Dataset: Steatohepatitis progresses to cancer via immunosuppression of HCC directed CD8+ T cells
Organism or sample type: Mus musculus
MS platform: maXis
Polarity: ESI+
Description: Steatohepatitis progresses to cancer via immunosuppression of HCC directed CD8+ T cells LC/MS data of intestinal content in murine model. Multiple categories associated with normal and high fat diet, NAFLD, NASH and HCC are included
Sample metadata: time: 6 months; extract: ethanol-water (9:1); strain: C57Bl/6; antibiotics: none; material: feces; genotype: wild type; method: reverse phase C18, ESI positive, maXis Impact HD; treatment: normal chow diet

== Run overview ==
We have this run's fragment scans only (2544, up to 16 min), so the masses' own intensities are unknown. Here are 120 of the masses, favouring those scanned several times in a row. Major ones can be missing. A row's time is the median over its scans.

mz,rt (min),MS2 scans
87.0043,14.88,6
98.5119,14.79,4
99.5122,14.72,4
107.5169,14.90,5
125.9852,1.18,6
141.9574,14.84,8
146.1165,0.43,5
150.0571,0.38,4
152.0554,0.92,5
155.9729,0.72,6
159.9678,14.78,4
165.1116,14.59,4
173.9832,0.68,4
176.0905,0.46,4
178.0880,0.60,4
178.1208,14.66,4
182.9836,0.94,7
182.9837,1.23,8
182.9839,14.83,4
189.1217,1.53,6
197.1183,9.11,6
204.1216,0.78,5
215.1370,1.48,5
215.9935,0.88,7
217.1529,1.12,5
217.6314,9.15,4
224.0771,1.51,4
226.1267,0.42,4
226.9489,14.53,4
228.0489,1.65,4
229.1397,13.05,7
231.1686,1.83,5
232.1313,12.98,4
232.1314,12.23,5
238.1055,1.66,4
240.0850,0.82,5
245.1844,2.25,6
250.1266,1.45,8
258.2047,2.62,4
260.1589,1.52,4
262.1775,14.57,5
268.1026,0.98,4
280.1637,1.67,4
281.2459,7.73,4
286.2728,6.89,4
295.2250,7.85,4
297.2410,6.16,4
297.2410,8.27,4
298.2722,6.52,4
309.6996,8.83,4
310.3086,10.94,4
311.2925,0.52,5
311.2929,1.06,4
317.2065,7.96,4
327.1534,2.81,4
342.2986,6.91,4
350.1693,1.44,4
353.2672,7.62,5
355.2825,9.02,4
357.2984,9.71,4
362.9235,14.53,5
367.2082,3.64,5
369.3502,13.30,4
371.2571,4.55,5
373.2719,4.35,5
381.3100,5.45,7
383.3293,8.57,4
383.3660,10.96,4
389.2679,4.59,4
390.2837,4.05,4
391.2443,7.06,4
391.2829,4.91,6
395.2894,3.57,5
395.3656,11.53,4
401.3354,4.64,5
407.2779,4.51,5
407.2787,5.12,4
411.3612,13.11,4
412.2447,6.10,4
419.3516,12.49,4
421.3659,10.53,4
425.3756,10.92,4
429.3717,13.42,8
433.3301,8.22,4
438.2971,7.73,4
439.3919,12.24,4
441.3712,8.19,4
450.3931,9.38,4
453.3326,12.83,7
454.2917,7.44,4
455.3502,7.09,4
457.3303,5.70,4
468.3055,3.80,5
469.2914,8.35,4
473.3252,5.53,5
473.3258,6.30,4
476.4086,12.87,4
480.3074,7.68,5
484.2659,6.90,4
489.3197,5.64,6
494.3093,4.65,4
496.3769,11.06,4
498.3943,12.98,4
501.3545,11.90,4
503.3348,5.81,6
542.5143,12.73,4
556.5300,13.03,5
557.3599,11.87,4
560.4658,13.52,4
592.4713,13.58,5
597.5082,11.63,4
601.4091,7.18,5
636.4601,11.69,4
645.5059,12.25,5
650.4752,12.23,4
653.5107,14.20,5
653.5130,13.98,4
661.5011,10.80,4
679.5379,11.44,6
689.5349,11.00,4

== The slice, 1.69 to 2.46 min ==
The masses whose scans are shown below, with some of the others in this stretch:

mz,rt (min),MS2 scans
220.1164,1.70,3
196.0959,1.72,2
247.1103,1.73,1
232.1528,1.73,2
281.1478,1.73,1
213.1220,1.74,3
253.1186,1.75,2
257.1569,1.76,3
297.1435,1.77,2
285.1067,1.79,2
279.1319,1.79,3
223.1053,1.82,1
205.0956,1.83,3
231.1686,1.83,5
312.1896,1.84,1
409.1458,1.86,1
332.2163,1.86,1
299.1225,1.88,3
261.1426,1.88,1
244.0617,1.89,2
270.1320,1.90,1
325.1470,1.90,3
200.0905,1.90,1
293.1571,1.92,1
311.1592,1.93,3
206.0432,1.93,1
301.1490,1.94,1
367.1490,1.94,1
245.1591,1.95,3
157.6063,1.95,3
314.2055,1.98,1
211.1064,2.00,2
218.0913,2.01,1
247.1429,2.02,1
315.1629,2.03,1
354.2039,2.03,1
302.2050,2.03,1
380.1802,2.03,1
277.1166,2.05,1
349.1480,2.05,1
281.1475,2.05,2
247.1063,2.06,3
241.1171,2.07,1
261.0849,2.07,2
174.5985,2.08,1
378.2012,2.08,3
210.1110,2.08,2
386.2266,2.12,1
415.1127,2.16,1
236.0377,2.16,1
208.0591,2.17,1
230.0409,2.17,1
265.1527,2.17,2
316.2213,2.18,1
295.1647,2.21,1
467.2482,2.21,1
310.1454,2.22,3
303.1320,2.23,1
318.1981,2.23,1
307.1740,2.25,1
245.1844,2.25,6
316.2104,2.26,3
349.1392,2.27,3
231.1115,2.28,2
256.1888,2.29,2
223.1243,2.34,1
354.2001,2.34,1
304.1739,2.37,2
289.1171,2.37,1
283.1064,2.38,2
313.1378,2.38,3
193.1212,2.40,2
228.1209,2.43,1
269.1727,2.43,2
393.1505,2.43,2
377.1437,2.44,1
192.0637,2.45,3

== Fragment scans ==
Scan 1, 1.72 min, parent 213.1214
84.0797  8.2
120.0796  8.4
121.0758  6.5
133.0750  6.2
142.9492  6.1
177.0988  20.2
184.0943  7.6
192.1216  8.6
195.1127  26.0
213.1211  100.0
Precursor loses 2 H2O to 177.0988, C5H7NO3 to 84.0797. Small ions: 120.0796 C8H10N+, 84.0797 C5H10N+. Commonly read as 120.0796 (phenylalanine immonium), 84.0797 (lysine or pipecolate immonium), though other structures fit. Formula: undetermined. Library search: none.

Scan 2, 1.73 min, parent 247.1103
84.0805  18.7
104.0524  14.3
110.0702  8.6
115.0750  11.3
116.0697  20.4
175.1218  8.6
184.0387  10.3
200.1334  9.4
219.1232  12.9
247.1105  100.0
The ion is C10H19N2O3S+. A better scan would help confirm this.

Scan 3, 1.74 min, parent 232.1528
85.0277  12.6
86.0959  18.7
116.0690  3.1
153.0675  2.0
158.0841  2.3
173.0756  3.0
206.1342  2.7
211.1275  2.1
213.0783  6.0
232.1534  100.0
Ion formula probably C11H22NO4+.
Assigned peaks:
85.0277 C4H5O2+
86.0959 C5H12N+
116.0690 C5H10NO2+
232.1534 C11H22NO4+ precursor

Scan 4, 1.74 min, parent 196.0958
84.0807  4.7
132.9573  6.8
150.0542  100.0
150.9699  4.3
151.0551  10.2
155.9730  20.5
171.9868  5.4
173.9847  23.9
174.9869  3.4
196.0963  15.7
Likely formula C10H13NO3 ([M+H]+, ion C10H14NO3+). A better scan would help confirm this.
Assigned peaks:
84.0807 C5H10N+
150.0542 C8H8NO2+
196.0963 C10H14NO3+ precursor

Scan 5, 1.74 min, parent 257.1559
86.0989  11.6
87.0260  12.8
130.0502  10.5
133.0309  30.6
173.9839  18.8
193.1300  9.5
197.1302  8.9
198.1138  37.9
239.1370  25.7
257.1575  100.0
Formula: undetermined. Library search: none.

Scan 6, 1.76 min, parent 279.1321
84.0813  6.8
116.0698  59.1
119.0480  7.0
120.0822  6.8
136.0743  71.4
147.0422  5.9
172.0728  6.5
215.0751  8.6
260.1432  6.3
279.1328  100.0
[M+H]+ of C14H18N2O4. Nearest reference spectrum tyrosyl-proline, NC(Cc1ccc(O)cc1)C(=O)N1CCCC1C(=O)O; the fit is partial, so an isomer is as likely.
Assigned peaks:
84.0813 C5H10N+
116.0698 C5H10NO2+
119.0480 C8H7O+
136.0743 C8H10NO+
147.0422 C9H7O2+
279.1328 C14H19N2O4+ precursor

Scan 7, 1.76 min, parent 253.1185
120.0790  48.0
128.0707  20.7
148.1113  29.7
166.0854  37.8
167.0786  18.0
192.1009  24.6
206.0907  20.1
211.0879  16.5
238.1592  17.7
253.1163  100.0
Ion formula probably C12H17N2O4+. A better scan would help confirm this.

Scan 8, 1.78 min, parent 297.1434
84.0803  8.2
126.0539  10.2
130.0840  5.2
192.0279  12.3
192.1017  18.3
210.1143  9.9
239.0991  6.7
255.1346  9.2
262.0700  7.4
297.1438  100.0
Ion formula probably C14H21N2O5+.

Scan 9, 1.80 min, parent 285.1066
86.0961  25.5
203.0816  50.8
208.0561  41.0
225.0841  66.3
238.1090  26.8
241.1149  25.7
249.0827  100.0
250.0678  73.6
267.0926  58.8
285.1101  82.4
Precursor loses H2O + NH3 to 250.0678, CO2 to 241.1149, C2H4O2 to 225.0841. Small ions: 86.0961 C5H12N+. Commonly read as 86.0961 (leucine or isoleucine immonium), though other structures fit. Formula: undetermined. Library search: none.

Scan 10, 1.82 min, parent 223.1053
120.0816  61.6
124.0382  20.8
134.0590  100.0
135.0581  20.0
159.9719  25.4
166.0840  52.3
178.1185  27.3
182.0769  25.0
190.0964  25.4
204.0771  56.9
The ion is C11H15N2O3+. A better scan would help confirm this.

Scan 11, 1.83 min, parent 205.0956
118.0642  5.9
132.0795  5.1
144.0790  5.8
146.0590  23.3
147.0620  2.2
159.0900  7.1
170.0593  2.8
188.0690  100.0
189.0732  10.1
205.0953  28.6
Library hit: Tryptophan; C11H12N2O2; [M+H]+; NC(Cc1c[nH]c2ccccc12)C(=O)O. The isomer O=C(O)CNCc1c[nH]c2ccccc12 fits about as well.
Assigned peaks:
118.0642 C8H8N+
132.0795 C9H10N+
144.0790 C10H10N+
146.0590 C9H8NO+
159.0900 C10H11N2+
170.0593 C11H8NO+
188.0690 C11H10NO2+
205.0953 C11H13N2O2+ precursor

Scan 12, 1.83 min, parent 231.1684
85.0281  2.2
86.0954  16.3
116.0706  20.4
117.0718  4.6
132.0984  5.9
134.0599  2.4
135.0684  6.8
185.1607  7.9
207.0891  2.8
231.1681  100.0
Likely formula C11H22N2O3 ([M+H]+, ion C11H23N2O3+). Class: Carboxylic acids and derivatives.
Assigned peaks:
85.0281 C4H5O2+
86.0954 C5H12N+
116.0706 C5H10NO2+
231.1681 C11H23N2O3+ precursor

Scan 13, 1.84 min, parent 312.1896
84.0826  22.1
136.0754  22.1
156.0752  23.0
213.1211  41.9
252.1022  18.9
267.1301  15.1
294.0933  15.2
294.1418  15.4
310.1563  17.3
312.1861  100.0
Precursor loses C2H7N to 267.1301. Small ions: 136.0754 C8H10NO+. Commonly read as 136.0754 (tyrosine immonium), though other structures fit. Formula: undetermined. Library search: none.

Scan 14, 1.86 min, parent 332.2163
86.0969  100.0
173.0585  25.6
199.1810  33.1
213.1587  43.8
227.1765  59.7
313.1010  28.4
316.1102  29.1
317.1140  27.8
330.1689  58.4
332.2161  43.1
Ion formula probably C15H30N3O5+. A better scan would help confirm this.

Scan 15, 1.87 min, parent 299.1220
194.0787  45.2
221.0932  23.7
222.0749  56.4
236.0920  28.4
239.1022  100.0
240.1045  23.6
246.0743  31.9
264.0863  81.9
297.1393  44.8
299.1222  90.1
Ion formula probably C13H19N2O6+. A better scan would help confirm this.
Assigned peaks:
194.0787 C10H12NO3+
222.0749 C11H12NO4+
239.1022 C11H15N2O4+
246.0743 C13H12NO4+
264.0863 C13H14NO5+
299.1222 C13H19N2O6+ precursor

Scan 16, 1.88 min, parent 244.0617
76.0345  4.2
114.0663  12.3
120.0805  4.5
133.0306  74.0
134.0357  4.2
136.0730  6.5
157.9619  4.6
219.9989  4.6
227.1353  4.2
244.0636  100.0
Small ions: 120.0805 C8H10N+. Formula candidates: C10H14NO4S+, score 0.13. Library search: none.

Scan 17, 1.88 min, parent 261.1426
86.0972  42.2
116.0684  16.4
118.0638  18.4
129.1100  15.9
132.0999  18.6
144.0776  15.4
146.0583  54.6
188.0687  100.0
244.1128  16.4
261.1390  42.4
The ion is C11H21N2O5+. A better scan would help confirm this.

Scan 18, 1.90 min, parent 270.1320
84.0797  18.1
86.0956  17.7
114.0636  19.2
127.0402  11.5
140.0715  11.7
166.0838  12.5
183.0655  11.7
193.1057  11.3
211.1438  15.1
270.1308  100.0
Ion formula probably C13H20NO5+. A better scan would help confirm this.

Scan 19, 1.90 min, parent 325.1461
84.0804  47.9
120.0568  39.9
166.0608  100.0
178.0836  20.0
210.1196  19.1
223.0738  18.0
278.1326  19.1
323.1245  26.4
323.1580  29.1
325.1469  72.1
Small ions: 84.0804 C5H10N+. Commonly read as 84.0804 (lysine or pipecolate immonium), though other structures fit. Formula: undetermined. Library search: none.

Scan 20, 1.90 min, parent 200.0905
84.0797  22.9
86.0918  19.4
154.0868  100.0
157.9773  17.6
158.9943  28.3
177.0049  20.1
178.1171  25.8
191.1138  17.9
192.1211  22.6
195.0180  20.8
Small ions: 84.0797 C5H10N+. Commonly read as 84.0797 (lysine or pipecolate immonium), though other structures fit. Formula: undetermined. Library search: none.

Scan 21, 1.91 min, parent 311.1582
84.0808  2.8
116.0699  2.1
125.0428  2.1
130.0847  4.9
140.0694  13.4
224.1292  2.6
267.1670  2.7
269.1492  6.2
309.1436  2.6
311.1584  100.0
Likely formula C15H22N2O5 ([M+H]+, ion C15H23N2O5+).
Assigned peaks:
84.0808 C5H10N+
116.0699 C5H10NO2+
125.0428 C3H9O5+
130.0847 C6H12NO2+
140.0694 C7H10NO2+
267.1670 C14H23N2O3+
269.1492 C13H21N2O4+
311.1584 C15H23N2O5+ precursor

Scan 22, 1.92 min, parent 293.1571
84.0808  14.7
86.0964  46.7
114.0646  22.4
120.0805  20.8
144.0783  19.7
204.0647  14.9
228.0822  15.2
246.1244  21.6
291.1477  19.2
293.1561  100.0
Small ions: 120.0805 C8H10N+, 114.0646 C4H8N3O+, 86.0964 C5H12N+, 84.0808 C5H10N+. Commonly read as 120.0805 (phenylalanine immonium), 86.0964 (leucine or isoleucine immonium), 84.0808 (lysine or pipecolate immonium), though other structures fit. Formula: undetermined. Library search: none.

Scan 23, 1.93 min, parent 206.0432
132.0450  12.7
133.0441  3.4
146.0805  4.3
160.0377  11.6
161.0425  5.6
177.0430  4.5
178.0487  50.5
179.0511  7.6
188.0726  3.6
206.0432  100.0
Likely formula C10H7NO4 ([M+H]+, ion C10H8NO4+).
Candidates for C10H7NO4 [M+H]+, with the chance of each:
0.29 xanthurenic acid, O=C(O)c1cc(O)c2cccc(O)c2n1
0.05 6-hydroxykynurenic acid, O=C(O)c1cc(=O)c2cc(O)ccc2[nH]1
0.66 none of these
Assigned peaks:
160.0377 C9H6NO2+
178.0487 C9H8NO3+
206.0432 C10H8NO4+ precursor

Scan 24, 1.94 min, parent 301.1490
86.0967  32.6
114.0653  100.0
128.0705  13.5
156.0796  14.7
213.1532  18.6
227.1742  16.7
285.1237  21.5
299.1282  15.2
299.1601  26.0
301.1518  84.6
Small ions: 156.0796 C11H10N+, 128.0705 C6H10NO2+, 86.0967 C5H12N+. Commonly read as 86.0967 (leucine or isoleucine immonium), though other structures fit. Formula: undetermined. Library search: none.

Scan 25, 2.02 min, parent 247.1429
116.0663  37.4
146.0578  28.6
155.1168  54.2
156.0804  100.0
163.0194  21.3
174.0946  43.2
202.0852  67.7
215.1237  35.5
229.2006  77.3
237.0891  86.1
Ion formula probably C14H19N2O2+. Some main peaks are unassigned, so the spectrum may be mixed.

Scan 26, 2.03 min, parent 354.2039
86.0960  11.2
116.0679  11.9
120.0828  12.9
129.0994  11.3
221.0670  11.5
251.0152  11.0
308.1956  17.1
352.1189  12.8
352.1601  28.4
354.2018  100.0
Small ions: 86.0960 C5H12N+. Commonly read as 86.0960 (leucine or isoleucine immonium), though other structures fit. Formula: undetermined. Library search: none.

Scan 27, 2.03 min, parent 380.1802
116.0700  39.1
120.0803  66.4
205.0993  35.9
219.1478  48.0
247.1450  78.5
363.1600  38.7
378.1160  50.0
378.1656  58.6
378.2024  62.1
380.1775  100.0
Ion formula probably C18H26N3O6+.

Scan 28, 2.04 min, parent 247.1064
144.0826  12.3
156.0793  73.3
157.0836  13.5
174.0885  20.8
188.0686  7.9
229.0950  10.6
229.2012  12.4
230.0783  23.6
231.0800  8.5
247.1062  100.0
Likely formula C13H14N2O3 ([M+H]+, ion C13H15N2O3+).
Candidates for C13H14N2O3 [M+H]+, with the chance of each:
0.43 O=C(O)C1Cc2c([nH]c3ccccc23)C(CO)N1
0.04 2-amino-5-(1H-indol-3-yl)-4-oxopentanoic acid, NC(CC(=O)Cc1c[nH]c2ccccc12)C(=O)O
0.53 none of these
Assigned peaks:
156.0793 C11H10N+
188.0686 C11H10NO2+
229.0950 C13H13N2O2+
230.0783 C13H12NO3+
247.1062 C13H15N2O3+ precursor

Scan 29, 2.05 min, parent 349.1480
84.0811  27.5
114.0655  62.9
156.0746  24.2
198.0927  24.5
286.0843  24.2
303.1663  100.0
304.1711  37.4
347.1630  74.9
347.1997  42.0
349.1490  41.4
Small ions: 84.0811 C5H10N+. Commonly read as 84.0811 (lysine or pipecolate immonium), though other structures fit. Formula: undetermined. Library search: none.

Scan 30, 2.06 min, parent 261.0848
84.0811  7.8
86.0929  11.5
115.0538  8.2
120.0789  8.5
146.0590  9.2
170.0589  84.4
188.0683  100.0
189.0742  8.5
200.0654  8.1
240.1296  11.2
Ion formula probably C13H13N2O4+. A better scan would help confirm this.
Candidates for C13H12N2O4 [M+H]+, with the chance of each:
0.10 O=C(O)C1Cc2c([nH]c3ccccc23)C(C(=O)O)N1
0.90 none of these
Assigned peaks:
115.0538 C9H7+
120.0789 C8H10N+
146.0590 C9H8NO+
170.0589 C11H8NO+
188.0683 C11H10NO2+

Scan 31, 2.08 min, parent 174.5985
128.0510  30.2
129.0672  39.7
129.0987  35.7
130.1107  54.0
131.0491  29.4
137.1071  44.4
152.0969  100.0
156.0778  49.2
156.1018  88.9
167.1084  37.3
Formula: undetermined. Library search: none.

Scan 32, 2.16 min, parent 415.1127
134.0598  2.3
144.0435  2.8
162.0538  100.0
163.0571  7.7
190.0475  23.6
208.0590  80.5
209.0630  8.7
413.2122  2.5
The ion is C20H19N2O8+.
Assigned peaks:
162.0538 C9H8NO2+
190.0475 C10H8NO3+
208.0590 C10H10NO4+

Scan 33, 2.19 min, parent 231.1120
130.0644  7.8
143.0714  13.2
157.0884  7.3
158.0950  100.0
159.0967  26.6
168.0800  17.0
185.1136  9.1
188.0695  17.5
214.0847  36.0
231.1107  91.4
[M+H]+ of C13H14N2O2. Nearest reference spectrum Tetrahydroharman-3-carboxylic acid, C1c2c([nH]c3ccccc23)C(C)NC1C(=O)O; the fit is partial, so an isomer is as likely.
Assigned peaks:
130.0644 C9H8N+
143.0714 C10H9N+•
158.0950 C11H12N+
168.0800 C12H10N+
188.0695 C11H10NO2+
214.0847 C13H12NO2+
231.1107 C13H15N2O2+ precursor

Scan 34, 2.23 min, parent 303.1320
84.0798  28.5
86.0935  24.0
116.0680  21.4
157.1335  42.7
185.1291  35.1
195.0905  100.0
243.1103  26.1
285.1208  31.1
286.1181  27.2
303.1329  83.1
Precursor loses H2O to 285.1208, C2H4O2 to 243.1103. Small ions: 157.1335 C8H17N2O+, 84.0798 C5H10N+. Commonly read as 84.0798 (lysine or pipecolate immonium), though other structures fit. Formula: undetermined. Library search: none.

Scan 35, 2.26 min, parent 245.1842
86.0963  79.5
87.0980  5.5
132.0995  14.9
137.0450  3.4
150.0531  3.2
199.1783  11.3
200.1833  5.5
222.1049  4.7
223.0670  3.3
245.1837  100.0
Likely formula C12H24N2O3 ([M+H]+, ion C12H25N2O3+).
Candidates for C12H24N2O3 [M+H]+, with the chance of each:
0.26 Leucylleucine, CC(C)CC(N)C(=O)NC(CC(C)C)C(=O)O
0.13 H-Leu-Ile-OH, CCC(C)C(NC(=O)C(N)CC(C)C)C(=O)O
0.06 H-Ile-Leu-OH, CCC(C)C(N)C(=O)NC(CC(C)C)C(=O)O
0.04 2-(2-aminohexanoylamino)-4-methylpentanoic acid, CCCCC(N)C(=O)NC(CC(C)C)C(=O)O
0.51 none of these
Assigned peaks:
86.0963 C5H12N+
199.1783 C11H23N2O+
245.1837 C12H25N2O3+ precursor

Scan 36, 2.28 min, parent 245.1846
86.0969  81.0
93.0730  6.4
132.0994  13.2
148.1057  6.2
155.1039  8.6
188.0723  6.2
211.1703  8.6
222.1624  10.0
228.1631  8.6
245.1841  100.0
Likely formula C12H24N2O3 ([M+H]+, ion C12H25N2O3+).
Candidates for C12H24N2O3 [M+H]+, with the chance of each:
0.07 Leucylleucine, CC(C)CC(N)C(=O)NC(CC(C)C)C(=O)O
0.05 H-Leu-Ile-OH, CCC(C)C(NC(=O)C(N)CC(C)C)C(=O)O
0.88 none of these
Assigned peaks:
86.0969 C5H12N+
245.1841 C12H25N2O3+ precursor

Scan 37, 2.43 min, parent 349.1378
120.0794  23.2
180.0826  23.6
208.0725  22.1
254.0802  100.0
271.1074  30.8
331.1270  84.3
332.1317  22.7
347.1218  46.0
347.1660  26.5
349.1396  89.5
Ion formula probably C17H21N2O6+.
Assigned peaks:
120.0794 C8H10N+
208.0725 C11H12O4+•
254.0802 C15H12NO3+
271.1074 C15H15N2O3+
331.1270 C17H19N2O5+
349.1396 C17H21N2O6+ precursor

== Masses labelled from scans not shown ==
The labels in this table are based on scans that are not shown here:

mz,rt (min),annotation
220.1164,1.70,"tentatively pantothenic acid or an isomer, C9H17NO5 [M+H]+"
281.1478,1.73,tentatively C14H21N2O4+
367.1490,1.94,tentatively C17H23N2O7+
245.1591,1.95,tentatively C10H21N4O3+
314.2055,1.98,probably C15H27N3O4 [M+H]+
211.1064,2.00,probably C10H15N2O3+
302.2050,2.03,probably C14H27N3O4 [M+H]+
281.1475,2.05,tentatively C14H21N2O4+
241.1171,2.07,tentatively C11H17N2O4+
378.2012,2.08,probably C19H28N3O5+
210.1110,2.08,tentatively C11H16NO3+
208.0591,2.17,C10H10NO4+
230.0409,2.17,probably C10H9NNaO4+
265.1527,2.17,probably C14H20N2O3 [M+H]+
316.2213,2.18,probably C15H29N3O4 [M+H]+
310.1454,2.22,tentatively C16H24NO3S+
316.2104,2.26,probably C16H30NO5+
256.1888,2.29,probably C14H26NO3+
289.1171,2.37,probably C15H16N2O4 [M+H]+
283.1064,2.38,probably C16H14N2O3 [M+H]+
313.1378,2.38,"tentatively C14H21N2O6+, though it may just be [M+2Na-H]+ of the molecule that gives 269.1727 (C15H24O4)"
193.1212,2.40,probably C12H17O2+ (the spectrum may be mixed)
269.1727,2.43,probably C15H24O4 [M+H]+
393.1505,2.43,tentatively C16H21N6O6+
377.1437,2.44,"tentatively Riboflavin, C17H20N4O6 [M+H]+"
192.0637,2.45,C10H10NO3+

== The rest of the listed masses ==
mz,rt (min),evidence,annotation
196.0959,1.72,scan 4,probably C10H13NO3 [M+H]+
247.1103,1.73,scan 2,probably C10H19N2O3S+
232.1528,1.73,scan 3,tentatively C11H22NO4+
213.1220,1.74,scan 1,unlabelled
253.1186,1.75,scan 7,tentatively C12H17N2O4+
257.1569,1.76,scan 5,unlabelled
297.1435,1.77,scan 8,tentatively C14H21N2O5+
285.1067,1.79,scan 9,unlabelled
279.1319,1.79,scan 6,"tentatively tyrosyl-proline or an isomer, C14H18N2O4 [M+H]+"
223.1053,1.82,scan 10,probably C11H15N2O3+
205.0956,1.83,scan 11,"putatively Tryptophan or an isomer, C11H12N2O2 [M+H]+"
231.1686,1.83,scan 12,probably C11H22N2O3 [M+H]+
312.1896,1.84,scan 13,unlabelled
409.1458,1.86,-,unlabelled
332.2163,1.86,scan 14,tentatively C15H30N3O5+
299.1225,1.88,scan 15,tentatively C13H19N2O6+
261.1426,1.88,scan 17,probably C11H21N2O5+
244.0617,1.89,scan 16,unlabelled
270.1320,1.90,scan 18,tentatively C13H20NO5+
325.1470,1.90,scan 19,unlabelled
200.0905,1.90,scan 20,unlabelled
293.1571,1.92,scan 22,unlabelled
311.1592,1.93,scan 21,probably C15H22N2O5 [M+H]+
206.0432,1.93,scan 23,probably C10H7NO4 [M+H]+
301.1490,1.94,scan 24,unlabelled
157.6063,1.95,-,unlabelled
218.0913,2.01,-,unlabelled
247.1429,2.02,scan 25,tentatively C14H19N2O2+ (the spectrum may be mixed)
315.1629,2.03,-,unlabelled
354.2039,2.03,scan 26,unlabelled
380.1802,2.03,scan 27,tentatively C18H26N3O6+
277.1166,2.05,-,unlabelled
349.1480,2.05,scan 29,unlabelled
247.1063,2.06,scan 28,probably C13H14N2O3 [M+H]+
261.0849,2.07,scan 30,tentatively C13H13N2O4+
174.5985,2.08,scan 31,unlabelled
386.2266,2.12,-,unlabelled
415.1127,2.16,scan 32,C20H19N2O8+
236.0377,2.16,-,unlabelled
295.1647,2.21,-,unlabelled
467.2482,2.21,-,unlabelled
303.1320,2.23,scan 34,unlabelled
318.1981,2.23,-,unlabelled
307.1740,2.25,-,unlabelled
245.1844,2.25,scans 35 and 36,probably C12H24N2O3 [M+H]+
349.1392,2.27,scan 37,tentatively C17H21N2O6+
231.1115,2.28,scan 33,"tentatively Tetrahydroharman-3-carboxylic acid or an isomer, C13H14N2O2 [M+H]+"
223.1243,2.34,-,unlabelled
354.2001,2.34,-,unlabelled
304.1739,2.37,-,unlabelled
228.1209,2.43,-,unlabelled